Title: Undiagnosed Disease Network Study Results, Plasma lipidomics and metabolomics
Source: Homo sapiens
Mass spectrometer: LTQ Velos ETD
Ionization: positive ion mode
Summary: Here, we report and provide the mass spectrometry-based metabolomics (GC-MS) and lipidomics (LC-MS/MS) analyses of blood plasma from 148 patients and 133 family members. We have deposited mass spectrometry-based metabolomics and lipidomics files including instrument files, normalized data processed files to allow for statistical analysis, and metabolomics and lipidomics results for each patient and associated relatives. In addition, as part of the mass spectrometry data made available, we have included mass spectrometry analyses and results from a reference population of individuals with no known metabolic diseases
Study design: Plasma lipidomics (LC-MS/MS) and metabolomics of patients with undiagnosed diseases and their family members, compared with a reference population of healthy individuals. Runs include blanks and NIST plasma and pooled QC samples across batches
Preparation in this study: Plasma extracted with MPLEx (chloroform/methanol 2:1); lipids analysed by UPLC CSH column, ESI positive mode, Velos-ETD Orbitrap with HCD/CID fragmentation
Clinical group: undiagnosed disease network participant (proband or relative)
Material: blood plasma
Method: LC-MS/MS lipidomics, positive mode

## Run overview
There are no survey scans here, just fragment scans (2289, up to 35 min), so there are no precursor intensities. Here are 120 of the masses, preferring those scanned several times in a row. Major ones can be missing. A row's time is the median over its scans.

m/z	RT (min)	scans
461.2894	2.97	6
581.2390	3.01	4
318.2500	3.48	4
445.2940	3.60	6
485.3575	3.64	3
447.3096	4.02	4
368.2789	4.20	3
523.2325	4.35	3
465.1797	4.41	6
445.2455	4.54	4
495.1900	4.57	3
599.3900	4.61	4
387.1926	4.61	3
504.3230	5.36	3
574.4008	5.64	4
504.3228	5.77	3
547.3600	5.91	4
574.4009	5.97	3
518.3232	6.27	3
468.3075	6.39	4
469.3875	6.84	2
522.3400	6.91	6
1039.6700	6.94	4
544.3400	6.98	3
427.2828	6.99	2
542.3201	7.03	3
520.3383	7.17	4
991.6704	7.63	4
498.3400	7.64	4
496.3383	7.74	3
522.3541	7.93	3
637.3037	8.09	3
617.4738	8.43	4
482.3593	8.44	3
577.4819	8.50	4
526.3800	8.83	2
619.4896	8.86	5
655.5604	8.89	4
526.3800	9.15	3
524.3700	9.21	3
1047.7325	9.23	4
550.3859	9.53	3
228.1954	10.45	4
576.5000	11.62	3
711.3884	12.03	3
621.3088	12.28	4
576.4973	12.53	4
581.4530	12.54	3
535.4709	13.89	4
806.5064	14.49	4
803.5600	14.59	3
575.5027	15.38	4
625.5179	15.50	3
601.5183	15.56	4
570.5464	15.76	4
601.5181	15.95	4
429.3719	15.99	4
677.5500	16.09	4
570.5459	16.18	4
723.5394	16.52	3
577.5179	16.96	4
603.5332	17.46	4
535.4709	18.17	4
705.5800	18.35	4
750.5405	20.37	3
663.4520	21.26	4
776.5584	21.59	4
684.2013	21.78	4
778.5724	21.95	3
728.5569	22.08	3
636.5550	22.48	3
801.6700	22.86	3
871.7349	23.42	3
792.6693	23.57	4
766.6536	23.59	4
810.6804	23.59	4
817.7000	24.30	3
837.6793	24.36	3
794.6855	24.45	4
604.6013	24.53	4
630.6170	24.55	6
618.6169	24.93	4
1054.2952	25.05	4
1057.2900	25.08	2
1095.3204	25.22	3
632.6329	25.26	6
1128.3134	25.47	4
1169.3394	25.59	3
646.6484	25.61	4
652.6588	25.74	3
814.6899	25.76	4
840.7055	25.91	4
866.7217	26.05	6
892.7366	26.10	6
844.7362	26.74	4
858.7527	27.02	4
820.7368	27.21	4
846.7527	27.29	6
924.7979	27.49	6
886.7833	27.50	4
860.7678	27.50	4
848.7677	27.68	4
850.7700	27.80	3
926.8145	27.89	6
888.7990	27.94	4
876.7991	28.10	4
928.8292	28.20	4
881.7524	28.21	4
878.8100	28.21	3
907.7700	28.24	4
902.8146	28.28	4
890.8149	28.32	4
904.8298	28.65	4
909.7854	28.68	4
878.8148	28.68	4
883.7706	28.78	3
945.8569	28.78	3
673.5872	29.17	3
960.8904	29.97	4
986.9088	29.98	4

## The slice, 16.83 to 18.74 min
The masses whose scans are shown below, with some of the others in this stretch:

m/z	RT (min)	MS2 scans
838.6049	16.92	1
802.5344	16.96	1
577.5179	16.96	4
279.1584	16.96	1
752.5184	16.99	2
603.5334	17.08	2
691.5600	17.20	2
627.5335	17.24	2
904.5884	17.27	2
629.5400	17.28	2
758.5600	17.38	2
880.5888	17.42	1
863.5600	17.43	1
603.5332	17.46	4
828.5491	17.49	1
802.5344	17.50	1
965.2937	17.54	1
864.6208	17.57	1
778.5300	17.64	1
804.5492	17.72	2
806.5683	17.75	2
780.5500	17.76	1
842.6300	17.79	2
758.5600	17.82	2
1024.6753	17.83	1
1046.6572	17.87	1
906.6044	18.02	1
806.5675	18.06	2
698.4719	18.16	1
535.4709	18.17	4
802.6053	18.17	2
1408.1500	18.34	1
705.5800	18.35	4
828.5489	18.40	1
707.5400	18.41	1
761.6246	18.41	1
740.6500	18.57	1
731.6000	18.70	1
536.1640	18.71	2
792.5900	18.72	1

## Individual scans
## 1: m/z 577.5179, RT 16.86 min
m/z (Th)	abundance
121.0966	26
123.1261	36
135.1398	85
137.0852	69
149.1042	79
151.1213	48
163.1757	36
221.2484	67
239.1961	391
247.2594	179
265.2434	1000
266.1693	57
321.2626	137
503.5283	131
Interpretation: The ion is C37H69O4+. This scan alone may not settle the call. Some main peaks are unassigned, so the spectrum may be mixed.

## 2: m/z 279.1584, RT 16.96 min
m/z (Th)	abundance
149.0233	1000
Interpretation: C16H23O4+; most likely C16H22O4 as [M+H]+. No structure assigned. Likely class: Benzene and substituted derivatives.
Ranked candidates for C16H22O4 [M+H]+:
- 0.29 Dibutyl phthalate, CCCCOC(=O)c1ccccc1C(=O)OCCCC
- 0.08 Diisobutyl phthalate, CC(C)COC(=O)c1ccccc1C(=O)OCC(C)C
- 0.07 Octyl hydrogen phthalate, CCCCCCCCOC(=O)c1ccccc1C(=O)O
- 0.56 none of these
Peak formulas, by exact mass:
- 149.0233 C8H5O3+ (loss of C8H18O)

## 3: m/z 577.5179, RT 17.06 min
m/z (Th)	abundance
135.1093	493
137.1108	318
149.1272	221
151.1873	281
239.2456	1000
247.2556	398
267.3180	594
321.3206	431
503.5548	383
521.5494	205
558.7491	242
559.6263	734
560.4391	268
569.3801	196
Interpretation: Best ion formula, uncertain: C37H69O4+.

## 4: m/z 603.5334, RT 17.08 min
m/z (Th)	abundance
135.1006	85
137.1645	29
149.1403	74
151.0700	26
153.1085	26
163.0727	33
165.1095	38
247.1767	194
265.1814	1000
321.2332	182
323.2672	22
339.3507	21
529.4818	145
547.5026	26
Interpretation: The ion is C39H71O4+. This scan alone may not settle the call.

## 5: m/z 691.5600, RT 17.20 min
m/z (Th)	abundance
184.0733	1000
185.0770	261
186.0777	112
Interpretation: Likely inorganic or metal-containing ion. This scan alone may not settle the call.

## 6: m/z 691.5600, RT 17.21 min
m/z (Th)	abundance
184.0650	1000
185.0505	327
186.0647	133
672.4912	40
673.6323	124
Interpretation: Likely inorganic or metal-containing ion. This scan alone may not settle the call.

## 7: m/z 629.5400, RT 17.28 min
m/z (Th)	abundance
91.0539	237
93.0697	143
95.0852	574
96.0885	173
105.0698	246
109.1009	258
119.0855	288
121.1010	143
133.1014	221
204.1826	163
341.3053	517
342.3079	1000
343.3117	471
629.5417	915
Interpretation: Best ion formula, uncertain: C41H71O4+. Likely class: Glycerolipids. The selected precursor is its M+2 isotope peak.

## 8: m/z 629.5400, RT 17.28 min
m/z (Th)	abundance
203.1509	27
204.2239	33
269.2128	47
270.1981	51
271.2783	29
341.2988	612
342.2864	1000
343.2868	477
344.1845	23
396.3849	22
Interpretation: Best ion formula, uncertain: C41H71O4+. The selected precursor is its M+2 isotope peak.

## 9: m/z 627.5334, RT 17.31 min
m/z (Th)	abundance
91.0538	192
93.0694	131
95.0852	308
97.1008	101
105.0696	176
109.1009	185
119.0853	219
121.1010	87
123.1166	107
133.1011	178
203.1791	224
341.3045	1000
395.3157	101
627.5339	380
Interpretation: Best ion formula, uncertain: C41H71O4+.
Peak formulas, by exact mass:
- 91.0538 C7H7+
- 93.0694 C7H9+
- 95.0852 C7H11+
- 97.1008 C7H13+
- 105.0696 C8H9+
- 109.1009 C8H13+
- 119.0853 C9H11+
- 121.1010 C9H13+
- 123.1166 C9H15+
- 133.1011 C10H13+
- 203.1791 C15H23+
- 341.3045 C21H41O3+
- 395.3157 C24H43O4+
- 627.5339 C41H71O4+ precursor

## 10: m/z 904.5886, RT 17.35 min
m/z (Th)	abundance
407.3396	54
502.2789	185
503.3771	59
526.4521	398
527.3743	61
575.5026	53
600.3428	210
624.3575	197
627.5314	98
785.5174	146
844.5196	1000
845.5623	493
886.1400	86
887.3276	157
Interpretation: Best ion formula, uncertain: C47H87NO13P+.

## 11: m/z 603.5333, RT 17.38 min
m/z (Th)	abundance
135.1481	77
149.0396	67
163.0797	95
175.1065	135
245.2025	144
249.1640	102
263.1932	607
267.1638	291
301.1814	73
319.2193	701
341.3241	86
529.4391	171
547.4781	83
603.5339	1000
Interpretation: Best ion formula, uncertain: C39H71O4+. This scan alone may not settle the call. Some main peaks are unassigned, so the spectrum may be mixed.

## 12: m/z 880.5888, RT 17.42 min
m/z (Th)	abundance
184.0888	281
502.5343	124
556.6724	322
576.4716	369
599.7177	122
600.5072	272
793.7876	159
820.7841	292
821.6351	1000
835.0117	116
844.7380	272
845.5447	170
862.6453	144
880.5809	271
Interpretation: Best ion formula, uncertain: C45H87NO13P+. This scan alone may not settle the call. Some main peaks are unassigned, so the spectrum may be mixed.

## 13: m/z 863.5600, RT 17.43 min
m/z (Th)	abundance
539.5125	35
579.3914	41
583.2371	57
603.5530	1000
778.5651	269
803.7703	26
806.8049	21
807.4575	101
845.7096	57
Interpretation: Best ion formula, uncertain: C45H84O13P+. This scan alone may not settle the call.
Peak formulas, by exact mass:
- 603.5530 C36H75O6+

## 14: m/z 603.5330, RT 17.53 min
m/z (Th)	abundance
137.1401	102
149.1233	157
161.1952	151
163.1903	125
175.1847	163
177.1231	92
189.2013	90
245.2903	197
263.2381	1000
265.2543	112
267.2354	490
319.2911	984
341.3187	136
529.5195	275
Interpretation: Best ion formula, uncertain: C39H71O4+.

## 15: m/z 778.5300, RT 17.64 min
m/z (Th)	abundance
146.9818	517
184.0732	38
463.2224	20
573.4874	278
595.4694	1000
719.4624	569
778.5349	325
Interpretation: Best ion formula, uncertain: C42H78NNaO8P+. Likely class: Glycerophospholipids.
Peak formulas, by exact mass:
- 146.9818 C2H5NaO4P+
- 573.4874 C37H65O4+
- 719.4624 C39H69NaO8P+ (loss of C3H9N)
- 778.5349 C42H78NNaO8P+ precursor

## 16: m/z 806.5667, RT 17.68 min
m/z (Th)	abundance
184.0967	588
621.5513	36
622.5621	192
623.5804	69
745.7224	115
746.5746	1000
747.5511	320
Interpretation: Best ion formula, uncertain: C46H81NO8P+. This scan alone may not settle the call.

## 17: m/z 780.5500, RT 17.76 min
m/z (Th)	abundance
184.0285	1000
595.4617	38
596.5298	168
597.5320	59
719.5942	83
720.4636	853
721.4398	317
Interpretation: Best ion formula, uncertain: C44H79NO8P+. This scan alone may not settle the call. Some main peaks are unassigned, so the spectrum may be mixed.

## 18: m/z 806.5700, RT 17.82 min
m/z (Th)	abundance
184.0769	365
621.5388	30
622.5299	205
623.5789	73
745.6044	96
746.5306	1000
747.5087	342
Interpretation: Best ion formula, uncertain: C46H81NO8P+. This scan alone may not settle the call.

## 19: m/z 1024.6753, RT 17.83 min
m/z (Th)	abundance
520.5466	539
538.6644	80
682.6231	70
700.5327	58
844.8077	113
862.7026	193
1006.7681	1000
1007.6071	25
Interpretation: Best ion formula, uncertain: C52H98NO18+. This scan alone may not settle the call. Some main peaks are unassigned, so the spectrum may be mixed.

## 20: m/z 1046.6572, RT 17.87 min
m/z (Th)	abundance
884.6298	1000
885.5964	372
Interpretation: Best ion formula, uncertain: C52H97NNaO18+. Another ion of the same compound would help confirm this.
Peak formulas, by exact mass:
- 884.6298 C45H90NO15+ (loss of C7H7NaO3)

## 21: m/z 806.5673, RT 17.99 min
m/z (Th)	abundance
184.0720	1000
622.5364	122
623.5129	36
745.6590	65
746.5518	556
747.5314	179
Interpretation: [M+H]+ of PC 38:6, C46H80NO8P (rule-based lipid annotation). Only the total of carbons and double bonds is known.
Peak formulas, by exact mass:
- 622.5364 C45H68N+
- 747.5314 C44H76O7P+ (loss of C2H5NO)

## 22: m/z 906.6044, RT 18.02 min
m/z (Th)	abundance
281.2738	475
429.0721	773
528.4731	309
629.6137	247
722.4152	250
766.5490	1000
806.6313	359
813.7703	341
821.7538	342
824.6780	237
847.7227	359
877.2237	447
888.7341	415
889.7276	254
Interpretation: Best ion formula, uncertain: C47H89NO13P+. Another ion of the same compound would help confirm this.

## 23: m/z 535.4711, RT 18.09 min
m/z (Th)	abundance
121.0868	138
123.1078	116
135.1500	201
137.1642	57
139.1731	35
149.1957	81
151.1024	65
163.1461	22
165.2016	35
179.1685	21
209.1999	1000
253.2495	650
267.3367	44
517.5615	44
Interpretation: The ion is C34H63O4+. This scan alone may not settle the call. Some main peaks are unassigned, so the spectrum may be mixed.

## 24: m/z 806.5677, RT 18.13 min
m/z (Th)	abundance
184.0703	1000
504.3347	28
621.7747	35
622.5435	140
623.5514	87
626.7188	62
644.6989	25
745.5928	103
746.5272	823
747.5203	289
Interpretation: The ion is C46H81NO8P+.

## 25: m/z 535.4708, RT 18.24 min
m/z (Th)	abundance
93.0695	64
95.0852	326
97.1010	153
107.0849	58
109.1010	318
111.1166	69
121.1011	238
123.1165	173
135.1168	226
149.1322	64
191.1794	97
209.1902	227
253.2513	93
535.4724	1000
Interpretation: Best ion formula, uncertain: C34H63O4+.
Peak formulas, by exact mass:
- 93.0695 C7H9+
- 95.0852 C7H11+
- 97.1010 C7H13+
- 107.0849 C8H11+
- 109.1010 C8H13+
- 111.1166 C8H15+
- 121.1011 C9H13+
- 123.1165 C9H15+
- 135.1168 C10H15+
- 149.1322 C11H17+
- 191.1794 C14H23+
- 209.1902 C14H25O+
- 535.4724 C34H63O4+ precursor

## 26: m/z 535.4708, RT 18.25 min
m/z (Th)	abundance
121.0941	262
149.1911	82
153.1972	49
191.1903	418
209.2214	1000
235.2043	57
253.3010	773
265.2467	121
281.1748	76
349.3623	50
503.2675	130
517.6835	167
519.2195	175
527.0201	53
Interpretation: The ion is C34H63O4+. This scan alone may not settle the call. Some main peaks are unassigned, so the spectrum may be mixed.

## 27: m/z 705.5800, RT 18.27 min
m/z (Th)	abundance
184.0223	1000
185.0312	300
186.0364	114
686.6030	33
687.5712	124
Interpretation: Best ion formula, uncertain: C40H82O7P+. This scan alone may not settle the call. Some main peaks are unassigned, so the spectrum may be mixed.

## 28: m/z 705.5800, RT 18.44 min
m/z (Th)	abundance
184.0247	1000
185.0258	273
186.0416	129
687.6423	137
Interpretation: Best ion formula, uncertain: C40H82O7P+. This scan alone may not settle the call. Some main peaks are unassigned, so the spectrum may be mixed.

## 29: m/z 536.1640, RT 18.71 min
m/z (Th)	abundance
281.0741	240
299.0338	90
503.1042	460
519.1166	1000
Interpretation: Likely siloxane background ion. This scan alone may not settle the call.

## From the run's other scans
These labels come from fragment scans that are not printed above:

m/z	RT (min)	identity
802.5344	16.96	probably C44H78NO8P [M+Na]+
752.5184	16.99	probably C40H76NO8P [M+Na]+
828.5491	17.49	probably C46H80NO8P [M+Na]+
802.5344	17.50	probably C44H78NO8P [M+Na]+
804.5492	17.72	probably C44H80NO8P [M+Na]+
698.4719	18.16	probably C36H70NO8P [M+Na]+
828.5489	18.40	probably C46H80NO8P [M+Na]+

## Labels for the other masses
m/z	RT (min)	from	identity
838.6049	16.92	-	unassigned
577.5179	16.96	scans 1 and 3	probably C37H69O4+ (the spectrum may be mixed)
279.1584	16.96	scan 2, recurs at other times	probably C16H22O4 [M+H]+ (perhaps background, or a peak's tail)
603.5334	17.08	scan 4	probably C39H71O4+
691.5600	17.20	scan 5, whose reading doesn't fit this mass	unassigned
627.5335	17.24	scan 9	tentatively C41H71O4+
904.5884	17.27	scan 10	tentatively C47H87NO13P+
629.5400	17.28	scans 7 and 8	perhaps an isotope peak of C41H71O4+
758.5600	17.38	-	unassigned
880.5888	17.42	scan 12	tentatively C45H87NO13P+ (the spectrum may be mixed)
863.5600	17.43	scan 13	tentatively C45H84O13P+
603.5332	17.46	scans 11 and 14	tentatively C39H71O4+ (the spectrum may be mixed)
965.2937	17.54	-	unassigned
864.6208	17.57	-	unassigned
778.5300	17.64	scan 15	tentatively C42H78NNaO8P+
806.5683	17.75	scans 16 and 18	tentatively C46H81NO8P+
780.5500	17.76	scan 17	tentatively C44H79NO8P+ (the spectrum may be mixed)
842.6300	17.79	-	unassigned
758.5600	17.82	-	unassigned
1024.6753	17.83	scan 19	tentatively C52H98NO18+ (the spectrum may be mixed)
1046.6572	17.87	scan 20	tentatively C52H97NNaO18+
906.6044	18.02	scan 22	tentatively C47H89NO13P+
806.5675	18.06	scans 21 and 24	PC 38:6, C46H80NO8P [M+H]+
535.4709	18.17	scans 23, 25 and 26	probably C34H63O4+ (the spectrum may be mixed)
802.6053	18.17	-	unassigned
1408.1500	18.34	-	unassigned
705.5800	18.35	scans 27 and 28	tentatively C40H82O7P+ (the spectrum may be mixed)
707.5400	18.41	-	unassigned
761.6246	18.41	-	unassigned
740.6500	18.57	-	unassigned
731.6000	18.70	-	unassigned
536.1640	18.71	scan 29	probably a siloxane background ion
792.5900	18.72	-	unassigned